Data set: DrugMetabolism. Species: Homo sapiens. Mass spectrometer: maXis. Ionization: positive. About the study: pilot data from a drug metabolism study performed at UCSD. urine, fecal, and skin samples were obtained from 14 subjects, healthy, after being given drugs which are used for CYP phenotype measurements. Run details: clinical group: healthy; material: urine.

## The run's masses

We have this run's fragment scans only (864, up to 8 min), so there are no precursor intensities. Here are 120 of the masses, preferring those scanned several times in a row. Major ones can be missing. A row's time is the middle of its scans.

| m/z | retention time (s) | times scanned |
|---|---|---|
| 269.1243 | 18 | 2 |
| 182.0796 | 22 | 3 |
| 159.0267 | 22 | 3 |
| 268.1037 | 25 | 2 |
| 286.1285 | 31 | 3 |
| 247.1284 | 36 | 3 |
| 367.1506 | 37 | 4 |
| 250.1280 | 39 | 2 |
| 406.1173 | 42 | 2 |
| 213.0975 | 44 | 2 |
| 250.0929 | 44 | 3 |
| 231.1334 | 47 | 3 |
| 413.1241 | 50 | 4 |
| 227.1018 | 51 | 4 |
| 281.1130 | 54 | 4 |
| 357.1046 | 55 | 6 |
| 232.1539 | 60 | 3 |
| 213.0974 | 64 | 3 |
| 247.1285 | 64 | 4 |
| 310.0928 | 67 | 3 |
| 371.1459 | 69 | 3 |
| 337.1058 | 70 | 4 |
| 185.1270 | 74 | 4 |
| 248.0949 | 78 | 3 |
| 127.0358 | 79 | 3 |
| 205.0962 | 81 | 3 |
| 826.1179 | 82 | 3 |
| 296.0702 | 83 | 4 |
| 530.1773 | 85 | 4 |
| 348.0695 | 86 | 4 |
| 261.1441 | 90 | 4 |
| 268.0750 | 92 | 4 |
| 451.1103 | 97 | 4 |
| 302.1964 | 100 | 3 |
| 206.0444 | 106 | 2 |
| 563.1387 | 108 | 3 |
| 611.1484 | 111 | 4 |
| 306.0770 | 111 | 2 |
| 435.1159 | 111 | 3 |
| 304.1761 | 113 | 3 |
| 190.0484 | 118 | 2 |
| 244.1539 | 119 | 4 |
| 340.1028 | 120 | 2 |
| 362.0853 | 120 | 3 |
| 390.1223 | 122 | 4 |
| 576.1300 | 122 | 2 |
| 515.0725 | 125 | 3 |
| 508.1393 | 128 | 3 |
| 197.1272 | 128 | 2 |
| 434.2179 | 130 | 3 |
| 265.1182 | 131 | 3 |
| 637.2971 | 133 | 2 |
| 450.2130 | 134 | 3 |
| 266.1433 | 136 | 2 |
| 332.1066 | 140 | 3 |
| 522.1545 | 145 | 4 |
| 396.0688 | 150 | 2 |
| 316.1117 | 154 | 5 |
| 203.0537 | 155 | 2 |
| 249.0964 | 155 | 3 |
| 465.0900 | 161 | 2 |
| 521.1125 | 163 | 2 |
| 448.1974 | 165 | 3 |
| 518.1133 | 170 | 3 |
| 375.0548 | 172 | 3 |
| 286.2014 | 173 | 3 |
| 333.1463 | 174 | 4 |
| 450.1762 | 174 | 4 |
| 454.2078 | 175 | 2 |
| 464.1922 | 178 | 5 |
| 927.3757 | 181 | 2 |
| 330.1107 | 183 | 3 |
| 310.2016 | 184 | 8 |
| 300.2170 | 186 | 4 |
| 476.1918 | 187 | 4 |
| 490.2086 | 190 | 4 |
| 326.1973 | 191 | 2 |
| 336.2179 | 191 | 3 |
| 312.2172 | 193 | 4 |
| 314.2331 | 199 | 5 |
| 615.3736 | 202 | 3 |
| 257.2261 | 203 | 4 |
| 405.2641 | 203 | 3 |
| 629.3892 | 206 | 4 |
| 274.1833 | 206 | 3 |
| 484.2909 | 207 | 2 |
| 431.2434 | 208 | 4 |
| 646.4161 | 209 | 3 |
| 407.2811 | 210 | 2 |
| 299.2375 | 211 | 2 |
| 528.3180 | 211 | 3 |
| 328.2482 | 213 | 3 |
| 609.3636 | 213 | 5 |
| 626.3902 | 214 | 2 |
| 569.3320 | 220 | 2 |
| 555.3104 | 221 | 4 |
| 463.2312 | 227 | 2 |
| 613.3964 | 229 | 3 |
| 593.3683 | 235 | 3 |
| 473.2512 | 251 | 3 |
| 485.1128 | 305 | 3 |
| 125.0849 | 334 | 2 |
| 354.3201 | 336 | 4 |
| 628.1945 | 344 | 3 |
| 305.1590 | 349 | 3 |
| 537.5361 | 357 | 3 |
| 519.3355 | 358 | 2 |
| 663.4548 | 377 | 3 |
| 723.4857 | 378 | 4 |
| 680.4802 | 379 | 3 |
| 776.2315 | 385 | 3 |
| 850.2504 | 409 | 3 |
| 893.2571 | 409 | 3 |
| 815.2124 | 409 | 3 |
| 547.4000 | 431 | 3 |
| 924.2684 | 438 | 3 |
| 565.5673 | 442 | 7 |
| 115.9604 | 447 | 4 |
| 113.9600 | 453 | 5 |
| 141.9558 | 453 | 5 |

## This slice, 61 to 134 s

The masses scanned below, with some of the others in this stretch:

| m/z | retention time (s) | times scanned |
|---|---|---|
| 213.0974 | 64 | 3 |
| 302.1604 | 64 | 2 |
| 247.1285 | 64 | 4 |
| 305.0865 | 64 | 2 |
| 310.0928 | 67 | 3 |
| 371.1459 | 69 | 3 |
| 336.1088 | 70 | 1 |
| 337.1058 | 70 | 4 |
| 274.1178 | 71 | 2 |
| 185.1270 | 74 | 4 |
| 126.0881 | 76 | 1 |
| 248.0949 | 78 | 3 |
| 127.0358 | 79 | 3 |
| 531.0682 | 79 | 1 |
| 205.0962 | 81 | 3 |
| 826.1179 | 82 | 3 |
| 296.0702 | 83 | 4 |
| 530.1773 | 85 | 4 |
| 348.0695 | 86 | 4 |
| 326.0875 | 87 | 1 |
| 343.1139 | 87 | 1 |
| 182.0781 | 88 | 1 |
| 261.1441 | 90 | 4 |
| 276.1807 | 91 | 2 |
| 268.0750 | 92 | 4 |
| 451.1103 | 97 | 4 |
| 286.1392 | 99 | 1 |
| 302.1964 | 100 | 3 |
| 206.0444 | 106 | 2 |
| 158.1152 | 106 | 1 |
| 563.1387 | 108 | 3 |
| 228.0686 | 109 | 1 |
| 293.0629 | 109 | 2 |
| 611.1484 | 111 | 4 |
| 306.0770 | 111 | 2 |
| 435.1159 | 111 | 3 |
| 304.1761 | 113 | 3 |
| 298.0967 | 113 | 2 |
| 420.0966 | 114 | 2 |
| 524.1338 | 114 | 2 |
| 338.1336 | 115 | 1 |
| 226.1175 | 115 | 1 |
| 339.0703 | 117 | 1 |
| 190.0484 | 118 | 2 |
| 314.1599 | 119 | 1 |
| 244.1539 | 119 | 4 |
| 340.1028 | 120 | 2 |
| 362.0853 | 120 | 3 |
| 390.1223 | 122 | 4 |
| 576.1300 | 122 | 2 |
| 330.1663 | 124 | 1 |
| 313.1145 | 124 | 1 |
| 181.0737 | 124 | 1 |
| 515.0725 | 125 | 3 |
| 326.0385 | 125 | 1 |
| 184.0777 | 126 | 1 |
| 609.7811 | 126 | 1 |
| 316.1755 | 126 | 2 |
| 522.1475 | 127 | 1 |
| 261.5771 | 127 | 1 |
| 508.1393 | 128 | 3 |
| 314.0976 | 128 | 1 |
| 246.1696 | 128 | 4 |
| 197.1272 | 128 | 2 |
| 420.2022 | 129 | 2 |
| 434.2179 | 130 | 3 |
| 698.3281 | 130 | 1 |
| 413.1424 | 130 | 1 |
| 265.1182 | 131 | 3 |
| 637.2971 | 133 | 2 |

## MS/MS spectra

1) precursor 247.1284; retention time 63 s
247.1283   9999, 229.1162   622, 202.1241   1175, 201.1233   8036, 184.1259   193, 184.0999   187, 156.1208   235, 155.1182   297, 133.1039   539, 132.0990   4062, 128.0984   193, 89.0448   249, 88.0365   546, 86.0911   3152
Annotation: Composition C10H19N2O5+; not identified further. This scan alone may not settle the call.

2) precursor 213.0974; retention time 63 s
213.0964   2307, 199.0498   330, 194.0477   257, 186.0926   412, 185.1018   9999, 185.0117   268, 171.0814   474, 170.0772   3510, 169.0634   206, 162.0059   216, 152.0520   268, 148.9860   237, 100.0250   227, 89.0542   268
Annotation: Tentatively CN(C=O)c1c(N)n(C)c(=O)n(C)c1=O (C8H12N4O3, [M+H]+). Confidence 0.56. Likely class: Diazines. This scan alone may not settle the call.
Possible structures for C8H12N4O3 [M+H]+ (probability): CN(C=O)c1c(N)n(C)c(=O)n(C)c1=O, p=56%; something else, p=44%
Annotated peaks: 213.0964 = C8H13N4O3+ precursor; 185.1018 = C7H13N4O2+ (loss of CO)

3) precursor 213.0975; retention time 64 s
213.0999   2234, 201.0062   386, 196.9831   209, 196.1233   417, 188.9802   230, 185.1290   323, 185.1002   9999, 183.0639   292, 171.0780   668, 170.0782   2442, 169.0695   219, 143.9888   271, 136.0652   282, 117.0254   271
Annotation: Composition C8H13N4O3+; not identified further. This scan alone may not settle the call.

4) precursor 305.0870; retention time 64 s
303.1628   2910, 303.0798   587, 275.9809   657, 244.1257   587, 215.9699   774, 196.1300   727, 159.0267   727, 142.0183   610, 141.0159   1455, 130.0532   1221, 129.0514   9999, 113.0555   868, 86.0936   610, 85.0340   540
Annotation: Composition C12H17O9+; not identified further. This scan alone may not settle the call. Much of the strong signal is not assigned to this ion.

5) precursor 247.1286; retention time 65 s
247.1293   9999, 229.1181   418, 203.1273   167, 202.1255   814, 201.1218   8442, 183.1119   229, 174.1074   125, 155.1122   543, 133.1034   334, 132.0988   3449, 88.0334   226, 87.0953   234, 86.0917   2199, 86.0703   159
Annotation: Ion C10H19N2O5+, likely [M+H]+ of C10H18N2O5; structure open. This scan alone may not settle the call. Confidence 0.77.
Annotated peaks: 247.1293 = C10H19N2O5+ precursor; 229.1181 = C10H17N2O4+ (loss of H2O); 201.1218 = C9H17N2O3+ (loss of CH2O2)

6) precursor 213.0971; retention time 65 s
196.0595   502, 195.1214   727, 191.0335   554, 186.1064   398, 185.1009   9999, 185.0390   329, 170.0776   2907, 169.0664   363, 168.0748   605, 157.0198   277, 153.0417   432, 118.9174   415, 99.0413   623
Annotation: Composition C8H13N4O3+; not identified further. This scan alone may not settle the call.

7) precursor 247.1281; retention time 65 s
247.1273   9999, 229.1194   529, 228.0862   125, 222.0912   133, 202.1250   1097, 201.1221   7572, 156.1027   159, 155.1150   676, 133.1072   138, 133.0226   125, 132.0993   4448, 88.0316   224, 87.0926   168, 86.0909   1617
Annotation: Ion C10H19N2O5+, likely [M+H]+ of C10H18N2O5; structure open. This scan alone may not settle the call. Confidence 0.91.
Possible structures for C10H18N2O5 [M+H]+ (probability): Asp-Ile, CCC(C)C(NC(=O)C(N)CC(=O)O)C(=O)O, p=6%; aspartylleucine, CC(C)CC(NC(=O)C(N)CC(=O)O)C(=O)O, p=4%; something else, p=90%
Annotated peaks: 247.1273 = C10H19N2O5+ precursor; 201.1221 = C9H17N2O3+ (loss of CH2O2)

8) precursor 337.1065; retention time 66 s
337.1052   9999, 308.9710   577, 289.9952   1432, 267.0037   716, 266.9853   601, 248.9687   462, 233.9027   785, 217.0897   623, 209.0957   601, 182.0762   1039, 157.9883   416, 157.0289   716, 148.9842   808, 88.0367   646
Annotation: Ion formula probably C18H18NaO5+. Another ion of the same compound would help confirm this.

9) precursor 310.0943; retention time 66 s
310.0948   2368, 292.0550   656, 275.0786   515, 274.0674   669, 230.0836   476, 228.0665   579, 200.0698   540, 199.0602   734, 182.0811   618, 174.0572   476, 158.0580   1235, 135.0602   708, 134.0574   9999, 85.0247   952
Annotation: Ion formula probably C14H16NO7+. This scan alone may not settle the call. Confidence 0.86.
Annotated peaks: 200.0698 = C12H10NO2+ (loss of C2H6O5); 199.0602 = C9H11O5+ (loss of C5H5NO2); 182.0811 = C9H12NO3+ (loss of C5H4O4)

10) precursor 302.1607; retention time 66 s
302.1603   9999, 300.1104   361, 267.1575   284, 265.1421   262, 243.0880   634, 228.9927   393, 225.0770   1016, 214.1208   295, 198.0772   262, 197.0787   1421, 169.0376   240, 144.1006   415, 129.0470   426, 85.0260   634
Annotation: Ion formula probably C14H24NO6+. This scan alone may not settle the call.

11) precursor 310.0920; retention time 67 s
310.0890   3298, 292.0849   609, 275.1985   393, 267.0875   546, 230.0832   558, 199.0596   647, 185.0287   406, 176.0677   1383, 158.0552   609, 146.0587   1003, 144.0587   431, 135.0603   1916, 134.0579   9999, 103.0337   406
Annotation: Ion C14H16NO7+, likely [M+H]+ of C14H15NO7; structure open. Confidence 0.74.
Possible structures for C14H15NO7 [M+H]+ (probability): Indoxyl-beta-glucuronide, O=C(O)C1OC(Oc2c[nH]c3ccccc23)C(O)C(O)C1O, p=20%; something else, p=80%
Annotated peaks: 310.0890 = C14H16NO7+ precursor; 199.0596 = C9H11O5+ (loss of C5H5NO2); 146.0587 = C9H8NO+ (loss of C5H8O6)

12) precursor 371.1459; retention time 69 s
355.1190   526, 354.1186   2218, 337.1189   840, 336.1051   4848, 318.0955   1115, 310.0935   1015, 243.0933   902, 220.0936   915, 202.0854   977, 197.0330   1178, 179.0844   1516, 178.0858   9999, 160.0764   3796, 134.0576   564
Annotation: Ion formula probably C16H23N2O8+. Confidence 0.61.
Annotated peaks: 354.1186 = C16H20NO8+ (loss of NH3); 336.1051 = C16H18NO7+ (loss of H2O + NH3); 318.0955 = C16H16NO6+ (loss of 2 H2O + NH3); 202.0854 = C12H12NO2+ (loss of C4H11NO6); 179.0844 = C14H11+; 178.0858 = C10H12NO2+ (loss of C6H11NO6)

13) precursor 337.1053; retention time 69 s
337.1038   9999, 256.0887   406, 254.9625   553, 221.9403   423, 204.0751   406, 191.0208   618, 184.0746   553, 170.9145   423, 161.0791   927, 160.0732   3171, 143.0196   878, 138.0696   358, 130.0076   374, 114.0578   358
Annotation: Composition C18H18NaO5+; not identified further. Another ion of the same compound would help confirm this.

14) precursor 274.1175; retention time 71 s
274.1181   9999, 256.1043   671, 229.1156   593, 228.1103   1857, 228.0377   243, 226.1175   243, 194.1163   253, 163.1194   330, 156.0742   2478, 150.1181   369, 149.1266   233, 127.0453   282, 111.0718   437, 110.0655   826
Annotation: Ion formula probably C14H16N3O3+.

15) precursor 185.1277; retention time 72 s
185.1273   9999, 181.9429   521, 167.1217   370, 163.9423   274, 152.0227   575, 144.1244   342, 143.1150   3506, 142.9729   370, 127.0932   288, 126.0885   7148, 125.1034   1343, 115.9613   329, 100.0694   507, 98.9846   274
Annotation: Composition C9H17N2O2+; not identified further. This scan alone may not settle the call. Much of the strong signal is not assigned to this ion.

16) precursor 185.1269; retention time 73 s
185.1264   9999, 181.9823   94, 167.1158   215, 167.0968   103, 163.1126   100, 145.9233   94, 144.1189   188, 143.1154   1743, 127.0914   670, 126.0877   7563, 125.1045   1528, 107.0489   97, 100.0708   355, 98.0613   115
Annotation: Ion formula probably C9H17N2O2+. This scan alone may not settle the call. Much of the strong signal is not assigned to this ion.

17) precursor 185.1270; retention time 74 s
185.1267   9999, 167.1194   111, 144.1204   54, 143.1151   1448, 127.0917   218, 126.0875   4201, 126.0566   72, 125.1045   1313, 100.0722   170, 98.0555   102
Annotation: Ion formula probably C9H17N2O2+. This scan alone may not settle the call.

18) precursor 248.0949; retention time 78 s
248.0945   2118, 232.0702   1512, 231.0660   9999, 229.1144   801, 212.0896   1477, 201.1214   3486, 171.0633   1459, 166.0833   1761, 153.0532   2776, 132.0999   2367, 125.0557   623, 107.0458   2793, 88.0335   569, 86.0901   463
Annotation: Ion formula probably C10H18NO4S+. This scan alone may not settle the call. Confidence 0.84.
Annotated peaks: 248.0945 = C10H18NO4S+ precursor; 231.0660 = C10H15O4S+ (loss of NH3); 212.0896 = C10H14NO4+; 171.0633 = C8H11O4+ (loss of C2H7NS); 153.0532 = C8H9O3+

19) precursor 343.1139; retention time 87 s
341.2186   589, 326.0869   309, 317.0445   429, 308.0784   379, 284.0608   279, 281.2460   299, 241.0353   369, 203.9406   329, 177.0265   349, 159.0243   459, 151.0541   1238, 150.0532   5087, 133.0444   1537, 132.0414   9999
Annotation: Ion C14H19N2O8+, likely [M+NH4]+ of C14H15NO8; structure open. Confidence 0.79. Likely class: Organooxygen compounds.
Possible structures for C14H15NO8 [M+NH4]+ (probability): O=C1Nc2ccccc2C1OC1OC(C(=O)O)C(O)C(O)C1O (in silico), p=15%; something else, p=85%
Annotated peaks: 150.0532 = C8H8NO2+ (loss of C6H11NO6)

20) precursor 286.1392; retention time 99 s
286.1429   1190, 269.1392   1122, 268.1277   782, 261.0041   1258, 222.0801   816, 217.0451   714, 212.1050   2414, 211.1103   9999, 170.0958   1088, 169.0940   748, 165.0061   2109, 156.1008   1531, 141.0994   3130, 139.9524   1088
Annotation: Not annotated.

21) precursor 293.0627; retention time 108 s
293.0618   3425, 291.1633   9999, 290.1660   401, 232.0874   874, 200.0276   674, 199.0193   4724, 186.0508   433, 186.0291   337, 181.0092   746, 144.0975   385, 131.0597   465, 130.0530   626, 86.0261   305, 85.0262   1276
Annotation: Composition C12H14NaO7+; not identified further.

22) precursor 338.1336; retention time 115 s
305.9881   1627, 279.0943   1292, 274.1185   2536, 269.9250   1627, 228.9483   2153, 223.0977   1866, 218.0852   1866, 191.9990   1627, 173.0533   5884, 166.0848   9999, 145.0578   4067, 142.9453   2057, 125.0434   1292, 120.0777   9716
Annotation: Ion C15H20N3O6+, likely [M+H]+ of C15H19N3O6; structure open. Confidence 0.83.
Possible structures for C15H19N3O6 [M+H]+ (probability): Asp-Gly-Phe, NC(CC(=O)O)C(=O)NCC(=O)NC(Cc1ccccc1)C(=O)O, p=10%; Gly-Asp-Phe, NCC(=O)NC(CC(=O)O)C(=O)NC(Cc1ccccc1)C(=O)O, p=6%; something else, p=84%
Annotated peaks: 279.0943 = C13H15N2O5+ (loss of C2H5NO); 274.1185 = C14H16N3O3+ (loss of CH2O2 + H2O); 166.0848 = C9H12NO2+ (loss of C6H8N2O4); 125.0434 = C3H9O5+

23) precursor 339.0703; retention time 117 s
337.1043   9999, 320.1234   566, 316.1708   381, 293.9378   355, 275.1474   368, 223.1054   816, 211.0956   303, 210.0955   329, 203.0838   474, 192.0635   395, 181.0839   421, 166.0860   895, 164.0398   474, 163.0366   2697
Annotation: Ion formula probably C15H15O9+. Much of the strong signal is not assigned to this ion.

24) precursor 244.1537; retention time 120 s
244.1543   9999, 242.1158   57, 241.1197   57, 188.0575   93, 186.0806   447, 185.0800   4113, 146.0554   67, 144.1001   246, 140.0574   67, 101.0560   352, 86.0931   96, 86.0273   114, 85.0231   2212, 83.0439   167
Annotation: Composition C12H22NO4+; not identified further. Confidence 1.00. Likely class: Fatty Acyls.
Annotated peaks: 244.1543 = C12H22NO4+ precursor; 185.0800 = C9H13O4+ (loss of C3H9N); 144.1001 = C7H14NO2+ (loss of C5H8O2)

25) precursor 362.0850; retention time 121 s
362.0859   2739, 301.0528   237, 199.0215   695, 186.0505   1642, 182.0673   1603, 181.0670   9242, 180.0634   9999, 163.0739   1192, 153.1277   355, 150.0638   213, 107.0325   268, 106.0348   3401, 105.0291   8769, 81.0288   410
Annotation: Ion formula probably C15H17NNaO8+. Another ion of the same compound would help confirm this. Much of the strong signal is not assigned to this ion.

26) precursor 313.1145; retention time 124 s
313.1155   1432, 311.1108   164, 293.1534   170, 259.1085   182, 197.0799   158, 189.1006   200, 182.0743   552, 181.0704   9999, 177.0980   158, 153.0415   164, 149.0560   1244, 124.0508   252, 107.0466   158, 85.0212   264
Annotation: Neutral losses: C5H8O4 to 181.0704. Formula candidates: C12H17N4O6+ 0.17.

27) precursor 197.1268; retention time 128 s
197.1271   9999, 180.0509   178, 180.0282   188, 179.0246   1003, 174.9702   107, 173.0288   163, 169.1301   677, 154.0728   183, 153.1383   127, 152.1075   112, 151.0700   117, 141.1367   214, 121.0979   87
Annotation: Low-mass fragments fit 153.1383 C9H17N2+.

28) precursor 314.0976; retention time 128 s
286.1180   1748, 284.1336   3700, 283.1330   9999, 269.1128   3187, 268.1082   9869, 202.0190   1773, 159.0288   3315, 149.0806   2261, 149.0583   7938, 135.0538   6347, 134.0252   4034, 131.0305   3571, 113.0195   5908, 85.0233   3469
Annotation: No annotation.

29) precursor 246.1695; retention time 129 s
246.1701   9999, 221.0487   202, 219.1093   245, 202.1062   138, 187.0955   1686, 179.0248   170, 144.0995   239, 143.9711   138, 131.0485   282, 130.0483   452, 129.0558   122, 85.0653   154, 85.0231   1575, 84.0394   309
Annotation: Composition C12H24NO4+; not identified further.

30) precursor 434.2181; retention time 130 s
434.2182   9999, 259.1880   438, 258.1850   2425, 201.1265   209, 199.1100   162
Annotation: Tentatively dextrorphan O-glucuronide, CN1CCC23CCCCC2C1Cc1ccc(OC2OC(C(=O)O)C(O)C(O)C2O)cc13 or a related isomer (C23H31NO7, [M+H]+). Confidence 0.68. Likely class: Morphinans.
Annotated peaks: 434.2182 = C23H32NO7+ precursor; 258.1850 = C17H24NO+ (loss of C6H8O6); 201.1265 = C14H17O+; 199.1100 = C14H15O+

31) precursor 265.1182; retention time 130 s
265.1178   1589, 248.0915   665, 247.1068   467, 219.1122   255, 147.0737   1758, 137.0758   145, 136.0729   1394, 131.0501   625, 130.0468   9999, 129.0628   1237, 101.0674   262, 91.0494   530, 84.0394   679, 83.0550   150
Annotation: Best structure, with high confidence: Phenylacetylglutamine, NC(=O)CCC(NC(=O)Cc1ccccc1)C(=O)O (C13H16N2O4, [M+H]+). Much of the strong signal is not assigned to this ion.

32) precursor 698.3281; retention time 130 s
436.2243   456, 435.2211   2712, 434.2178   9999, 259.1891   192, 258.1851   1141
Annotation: Formula candidates: C34H53NO12P+ 0.26.

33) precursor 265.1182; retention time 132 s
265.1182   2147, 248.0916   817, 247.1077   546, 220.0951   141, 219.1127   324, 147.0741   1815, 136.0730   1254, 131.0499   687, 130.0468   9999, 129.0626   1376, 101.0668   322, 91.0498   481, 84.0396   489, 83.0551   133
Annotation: Best structure, with high confidence: Phenylacetylglutamine, NC(=O)CCC(NC(=O)Cc1ccccc1)C(=O)O (C13H16N2O4, [M+H]+). Much of the strong signal is not assigned to this ion.

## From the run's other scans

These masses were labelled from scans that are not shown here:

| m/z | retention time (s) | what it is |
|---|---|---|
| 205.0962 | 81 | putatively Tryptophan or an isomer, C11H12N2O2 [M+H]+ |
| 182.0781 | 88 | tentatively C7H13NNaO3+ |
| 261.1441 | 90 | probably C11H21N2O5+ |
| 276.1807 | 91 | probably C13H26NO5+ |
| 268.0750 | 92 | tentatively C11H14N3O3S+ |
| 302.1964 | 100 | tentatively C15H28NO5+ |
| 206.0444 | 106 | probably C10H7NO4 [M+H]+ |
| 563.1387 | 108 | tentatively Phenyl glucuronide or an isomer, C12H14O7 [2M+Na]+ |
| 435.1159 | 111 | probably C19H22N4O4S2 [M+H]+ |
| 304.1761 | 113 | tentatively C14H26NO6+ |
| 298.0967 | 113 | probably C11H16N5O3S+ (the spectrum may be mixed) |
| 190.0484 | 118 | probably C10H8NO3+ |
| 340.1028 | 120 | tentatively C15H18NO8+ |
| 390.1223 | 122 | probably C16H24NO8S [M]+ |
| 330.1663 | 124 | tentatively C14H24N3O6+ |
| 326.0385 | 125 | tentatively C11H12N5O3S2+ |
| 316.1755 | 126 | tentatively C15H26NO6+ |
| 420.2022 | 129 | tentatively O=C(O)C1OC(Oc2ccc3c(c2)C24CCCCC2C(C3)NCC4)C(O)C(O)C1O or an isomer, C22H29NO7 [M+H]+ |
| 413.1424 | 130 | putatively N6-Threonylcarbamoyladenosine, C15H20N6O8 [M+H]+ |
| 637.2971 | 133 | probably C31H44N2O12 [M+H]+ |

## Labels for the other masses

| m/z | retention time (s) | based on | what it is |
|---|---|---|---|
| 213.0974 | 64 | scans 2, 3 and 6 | tentatively CN(C=O)c1c(N)n(C)c(=O)n(C)c1=O, C8H12N4O3 [M+H]+ |
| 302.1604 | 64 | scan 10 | tentatively C14H24NO6+ |
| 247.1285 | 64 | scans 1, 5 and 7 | probably C10H18N2O5 [M+H]+ |
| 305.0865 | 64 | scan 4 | probably C12H17O9+ (the spectrum may be mixed) |
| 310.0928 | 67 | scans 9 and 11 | probably C14H15NO7 [M+H]+ |
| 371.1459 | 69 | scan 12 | tentatively C16H23N2O8+ |
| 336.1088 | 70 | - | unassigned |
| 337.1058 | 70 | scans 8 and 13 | tentatively C18H18NaO5+ |
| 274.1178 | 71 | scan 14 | tentatively C14H16N3O3+ |
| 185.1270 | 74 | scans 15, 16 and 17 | probably C9H17N2O2+ (the spectrum may be mixed) |
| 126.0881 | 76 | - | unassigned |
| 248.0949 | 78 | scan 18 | tentatively C10H18NO4S+ |
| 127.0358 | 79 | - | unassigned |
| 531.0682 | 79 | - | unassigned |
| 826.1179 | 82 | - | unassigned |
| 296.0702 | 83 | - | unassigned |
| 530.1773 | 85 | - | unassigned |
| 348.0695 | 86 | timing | probably [M+Na]+ of the molecule that gives 343.1139 (C14H15NO8) |
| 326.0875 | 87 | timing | probably [M+H]+ of the molecule that gives 343.1139 (C14H15NO8) |
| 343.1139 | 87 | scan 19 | probably C14H15NO8 [M+NH4]+ |
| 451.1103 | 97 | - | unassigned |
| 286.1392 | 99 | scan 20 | unassigned |
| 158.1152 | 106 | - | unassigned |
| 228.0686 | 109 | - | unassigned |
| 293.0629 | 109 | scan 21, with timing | probably [M+Na]+ of the molecule that gives 563.1387 (tentatively Phenyl glucuronide or an isomer) |
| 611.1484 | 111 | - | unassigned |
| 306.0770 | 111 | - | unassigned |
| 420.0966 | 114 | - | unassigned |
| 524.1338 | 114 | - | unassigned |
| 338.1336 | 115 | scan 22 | probably C15H19N3O6 [M+H]+ |
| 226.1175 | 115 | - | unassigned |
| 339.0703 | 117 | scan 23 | tentatively C15H15O9+ (the spectrum may be mixed) |
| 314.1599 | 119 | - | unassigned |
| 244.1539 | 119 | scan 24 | C12H22NO4+ |
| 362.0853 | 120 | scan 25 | tentatively C15H17NNaO8+ (the spectrum may be mixed) |
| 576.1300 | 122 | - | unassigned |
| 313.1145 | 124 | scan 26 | unassigned |
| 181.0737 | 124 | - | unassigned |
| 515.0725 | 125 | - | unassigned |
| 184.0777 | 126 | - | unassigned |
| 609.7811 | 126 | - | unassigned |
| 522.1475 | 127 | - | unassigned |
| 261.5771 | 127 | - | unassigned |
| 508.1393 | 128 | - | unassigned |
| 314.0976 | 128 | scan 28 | unassigned |
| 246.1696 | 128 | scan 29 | probably C12H24NO4+ |
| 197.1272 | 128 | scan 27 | unassigned |
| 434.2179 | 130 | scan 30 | tentatively dextrorphan O-glucuronide or an isomer, C23H31NO7 [M+H]+ |
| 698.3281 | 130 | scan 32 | unassigned |
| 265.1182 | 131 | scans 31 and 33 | likely Phenylacetylglutamine, C13H16N2O4 [M+H]+ (the spectrum may be mixed) |

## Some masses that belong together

- At 87 s, 3 masses probably come from one molecule, C14H15NO8: 343.1139 [M+NH4]+, 326.0875 [M+H]+ and 348.0695 [M+Na]+.
- At 108 s, 2 masses probably come from one molecule, tentatively Phenyl glucuronide or an isomer (C12H14O7): 563.1387 [2M+Na]+ and 293.0629 [M+Na]+.